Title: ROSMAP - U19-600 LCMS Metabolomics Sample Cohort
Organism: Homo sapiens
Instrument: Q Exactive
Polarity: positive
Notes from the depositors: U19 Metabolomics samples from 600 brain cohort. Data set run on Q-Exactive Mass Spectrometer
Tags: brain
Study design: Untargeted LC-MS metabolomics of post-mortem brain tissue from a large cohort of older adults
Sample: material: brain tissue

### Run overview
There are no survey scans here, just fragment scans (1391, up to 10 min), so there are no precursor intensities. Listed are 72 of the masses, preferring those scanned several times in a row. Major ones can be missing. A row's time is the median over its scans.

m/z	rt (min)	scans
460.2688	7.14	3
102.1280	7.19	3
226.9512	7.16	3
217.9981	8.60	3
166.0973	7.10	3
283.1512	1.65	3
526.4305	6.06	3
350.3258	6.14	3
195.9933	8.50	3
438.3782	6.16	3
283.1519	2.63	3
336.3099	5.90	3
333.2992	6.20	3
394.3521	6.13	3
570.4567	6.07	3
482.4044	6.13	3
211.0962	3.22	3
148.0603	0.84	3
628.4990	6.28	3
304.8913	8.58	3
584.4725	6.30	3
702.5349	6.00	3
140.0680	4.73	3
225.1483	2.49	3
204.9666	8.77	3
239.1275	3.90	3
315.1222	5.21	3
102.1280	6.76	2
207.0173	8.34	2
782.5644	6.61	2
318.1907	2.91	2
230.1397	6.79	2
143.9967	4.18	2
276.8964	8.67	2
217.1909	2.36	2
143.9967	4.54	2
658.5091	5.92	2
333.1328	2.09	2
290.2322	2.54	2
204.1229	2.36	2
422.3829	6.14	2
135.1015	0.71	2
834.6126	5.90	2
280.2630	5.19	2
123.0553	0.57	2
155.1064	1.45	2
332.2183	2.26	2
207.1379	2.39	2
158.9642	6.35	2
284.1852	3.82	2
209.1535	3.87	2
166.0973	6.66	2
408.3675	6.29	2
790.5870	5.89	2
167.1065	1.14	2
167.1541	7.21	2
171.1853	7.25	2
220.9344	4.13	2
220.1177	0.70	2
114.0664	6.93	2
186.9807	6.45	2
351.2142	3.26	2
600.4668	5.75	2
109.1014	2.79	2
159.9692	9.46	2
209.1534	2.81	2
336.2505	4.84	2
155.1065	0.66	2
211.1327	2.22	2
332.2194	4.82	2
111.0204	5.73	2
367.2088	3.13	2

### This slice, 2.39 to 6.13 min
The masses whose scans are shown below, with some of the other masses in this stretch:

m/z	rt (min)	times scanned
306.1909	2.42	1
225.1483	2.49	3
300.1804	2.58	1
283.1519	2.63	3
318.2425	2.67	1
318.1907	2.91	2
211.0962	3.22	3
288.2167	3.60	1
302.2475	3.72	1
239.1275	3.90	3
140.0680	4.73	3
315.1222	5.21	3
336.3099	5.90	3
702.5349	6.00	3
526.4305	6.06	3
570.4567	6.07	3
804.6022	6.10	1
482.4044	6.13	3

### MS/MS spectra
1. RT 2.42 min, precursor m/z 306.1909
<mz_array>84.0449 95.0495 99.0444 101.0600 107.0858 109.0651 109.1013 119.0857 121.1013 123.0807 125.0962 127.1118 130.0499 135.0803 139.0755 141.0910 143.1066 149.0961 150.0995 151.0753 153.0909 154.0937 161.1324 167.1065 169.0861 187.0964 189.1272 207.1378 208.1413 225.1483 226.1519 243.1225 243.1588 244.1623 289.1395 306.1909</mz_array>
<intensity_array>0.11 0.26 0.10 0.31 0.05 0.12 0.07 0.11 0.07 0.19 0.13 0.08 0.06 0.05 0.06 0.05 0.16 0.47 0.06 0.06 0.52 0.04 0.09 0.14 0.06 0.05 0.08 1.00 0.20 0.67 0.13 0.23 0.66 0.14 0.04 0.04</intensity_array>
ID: Ion C14H28NO6+, likely [M+NH4]+ of C14H24O6; structure open.
Peak assignments: 95.0495: C6H7O+; 99.0444: C5H7O2+; 101.0600: C5H9O2+; 107.0858: C8H11+; 109.0651: C7H9O+; 109.1013: C8H13+; 119.0857: C9H11+; 121.1013: C9H13+; 123.0807: C8H11O+; 125.0962: C8H13O+; 127.1118: C8H15O+; 135.0803: C9H11O+; 139.0755: C8H11O2+; 141.0910: C8H13O2+; 143.1066: C8H15O2+; 149.0961: C10H13O+; 151.0753: C9H11O2+; 153.0909: C9H13O2+; 161.1324: C12H17+; 167.1065: C10H15O2+; 187.0964: C9H15O4+; 189.1272: C13H17O+; 207.1378: C13H19O2+; 225.1483: C13H21O3+; 243.1225: C12H19O5+; 243.1588: C13H23O4+; 306.1909: precursor

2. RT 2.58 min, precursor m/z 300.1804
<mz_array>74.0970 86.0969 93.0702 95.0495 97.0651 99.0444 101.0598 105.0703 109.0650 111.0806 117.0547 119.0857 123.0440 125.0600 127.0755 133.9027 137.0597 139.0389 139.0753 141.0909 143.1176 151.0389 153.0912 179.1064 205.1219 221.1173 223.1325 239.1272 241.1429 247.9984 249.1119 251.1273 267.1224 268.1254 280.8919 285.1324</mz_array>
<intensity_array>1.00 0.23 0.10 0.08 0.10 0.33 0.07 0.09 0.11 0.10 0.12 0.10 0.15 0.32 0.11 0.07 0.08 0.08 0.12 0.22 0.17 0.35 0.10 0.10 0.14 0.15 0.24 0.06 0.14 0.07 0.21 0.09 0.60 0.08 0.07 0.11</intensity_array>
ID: Tentative composition C15H26NO5+.
Peak assignments: 74.0970: C4H12N+; 86.0969: C5H12N+; 93.0702: C7H9+; 95.0495: C6H7O+; 97.0651: C6H9O+; 99.0444: C5H7O2+; 101.0598: C5H9O2+; 105.0703: C8H9+; 109.0650: C7H9O+; 111.0806: C7H11O+; 117.0547: C5H9O3+; 119.0857: C9H11+; 123.0440: C7H7O2+; 125.0600: C7H9O2+; 127.0755: C7H11O2+; 137.0597: C8H9O2+; 139.0389: C7H7O3+; 139.0753: C8H11O2+; 141.0909: C8H13O2+; 151.0389: C8H7O3+; 153.0912: C9H13O2+; 179.1064: C11H15O2+; 205.1219: C13H17O2+; 221.1173: C13H17O3+; 223.1325: C13H19O3+; 239.1272: C13H19O4+; 241.1429: C13H21O4+; 251.1273: C14H19O4+

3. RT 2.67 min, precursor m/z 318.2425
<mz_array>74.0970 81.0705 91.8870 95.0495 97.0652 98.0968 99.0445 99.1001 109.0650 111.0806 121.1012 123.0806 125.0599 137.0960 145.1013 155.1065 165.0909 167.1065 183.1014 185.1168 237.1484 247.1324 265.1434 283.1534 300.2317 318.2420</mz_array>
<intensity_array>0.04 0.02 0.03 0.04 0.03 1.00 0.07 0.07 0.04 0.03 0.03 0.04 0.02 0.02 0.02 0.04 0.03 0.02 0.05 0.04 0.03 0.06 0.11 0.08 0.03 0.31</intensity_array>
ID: Ion C20H32NO2+, likely [M+H]+ of C20H31NO2; structure open.
Peak assignments: 74.0970: C4H12N+; 95.0495: C6H7O+; 98.0968: C6H12N+; 99.0445: C5H7O2+; 318.2420: precursor
Ranked candidates for C20H31NO2 [M+H]+: Oc1ccccc1C(O)(CCN1CCCCC1)C1CCCCC1 (in silico), p=0.05; C=C1CCCC2(C)CC3OC(=O)C(CN4CCCCC4)C3CC12, p=0.05; OC1CCCC(C(O)(CCN2CCCCC2)c2ccccc2)C1, p=0.04; other, p=0.86

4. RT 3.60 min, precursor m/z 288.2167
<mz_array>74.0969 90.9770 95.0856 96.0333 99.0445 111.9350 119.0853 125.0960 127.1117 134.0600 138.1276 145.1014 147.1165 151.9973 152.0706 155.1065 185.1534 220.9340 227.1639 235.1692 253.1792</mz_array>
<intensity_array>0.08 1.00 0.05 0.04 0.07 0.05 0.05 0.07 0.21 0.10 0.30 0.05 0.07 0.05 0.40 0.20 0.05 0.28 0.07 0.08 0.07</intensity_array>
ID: The ion is C15H30NO4+. Much of the strong signal is not assigned to this ion.

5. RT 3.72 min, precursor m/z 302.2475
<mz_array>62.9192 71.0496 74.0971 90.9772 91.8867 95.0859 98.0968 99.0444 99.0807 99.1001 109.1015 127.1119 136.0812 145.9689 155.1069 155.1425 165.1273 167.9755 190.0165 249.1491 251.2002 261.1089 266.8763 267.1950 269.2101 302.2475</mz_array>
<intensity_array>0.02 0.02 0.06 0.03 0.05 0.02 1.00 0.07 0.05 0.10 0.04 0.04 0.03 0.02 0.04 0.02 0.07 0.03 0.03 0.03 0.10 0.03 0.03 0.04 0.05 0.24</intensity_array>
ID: Tentatively OC(CCN1CCCCC1)(c1ccccc1)C1CCCCC1 (C20H31NO, [M+H]+).
Peak assignments: 74.0971: C4H12N+; 98.0968: C6H12N+; 99.0807: C6H11O+; 165.1273: C11H17O+; 302.2475: precursor
Ranked candidates: OC(CCN1CCCCC1)(c1ccccc1)C1CCCCC1 as [M+H]+, p=0.56; C[N+]1(CCC(O)(c2ccccc2)C2CCCCC2)CCCC1 as [M]+, p=0.04; other, p=0.40

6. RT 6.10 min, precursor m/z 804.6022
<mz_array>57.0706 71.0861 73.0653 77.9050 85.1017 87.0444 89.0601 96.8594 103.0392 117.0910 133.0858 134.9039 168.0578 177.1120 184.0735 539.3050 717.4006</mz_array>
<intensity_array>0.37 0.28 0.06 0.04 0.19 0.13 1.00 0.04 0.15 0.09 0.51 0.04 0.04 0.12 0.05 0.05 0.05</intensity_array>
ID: Tentatively CCCCCCCCCCCCCCOCCOCCOCCOCCOCCOCCOCCOCCOCCOCCOCCOCCOCCO or a related isomer (C40H82O14, [M+NH4]+). Likely class: Organooxygen compounds.
Peak assignments: 57.0706: C4H9+; 71.0861: C5H11+; 73.0653: C4H9O+; 85.1017: C6H13+; 87.0444: C4H7O2+; 89.0601: C4H9O2+; 103.0392: C4H7O3+; 117.0910: C6H13O2+; 133.0858: C6H13O3+; 177.1120: C8H17O4+

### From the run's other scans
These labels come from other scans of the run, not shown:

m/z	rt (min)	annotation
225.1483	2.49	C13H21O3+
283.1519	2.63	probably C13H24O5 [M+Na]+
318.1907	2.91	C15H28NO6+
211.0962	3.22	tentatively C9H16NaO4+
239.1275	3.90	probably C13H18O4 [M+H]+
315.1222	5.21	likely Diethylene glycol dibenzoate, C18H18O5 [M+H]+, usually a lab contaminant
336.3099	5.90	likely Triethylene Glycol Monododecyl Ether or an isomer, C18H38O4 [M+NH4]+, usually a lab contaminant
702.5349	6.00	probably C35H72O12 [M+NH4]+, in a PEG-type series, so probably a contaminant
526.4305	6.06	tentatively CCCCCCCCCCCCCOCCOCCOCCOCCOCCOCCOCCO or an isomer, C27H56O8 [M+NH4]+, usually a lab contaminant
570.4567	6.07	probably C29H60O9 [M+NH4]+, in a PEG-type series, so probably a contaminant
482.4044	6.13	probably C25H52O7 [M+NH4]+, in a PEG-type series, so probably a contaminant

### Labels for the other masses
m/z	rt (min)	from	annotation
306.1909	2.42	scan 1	probably C14H24O6 [M+NH4]+
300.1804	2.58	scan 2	tentatively C15H26NO5+
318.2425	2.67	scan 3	probably C20H31NO2 [M+H]+
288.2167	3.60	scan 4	probably C15H30NO4+ (the spectrum may be mixed)
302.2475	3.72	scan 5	tentatively OC(CCN1CCCCC1)(c1ccccc1)C1CCCCC1, C20H31NO [M+H]+
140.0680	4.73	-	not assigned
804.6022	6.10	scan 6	tentatively CCCCCCCCCCCCCCOCCOCCOCCOCCOCCOCCOCCOCCOCCOCCOCCOCCOCCO or an isomer, C40H82O14 [M+NH4]+, usually a lab contaminant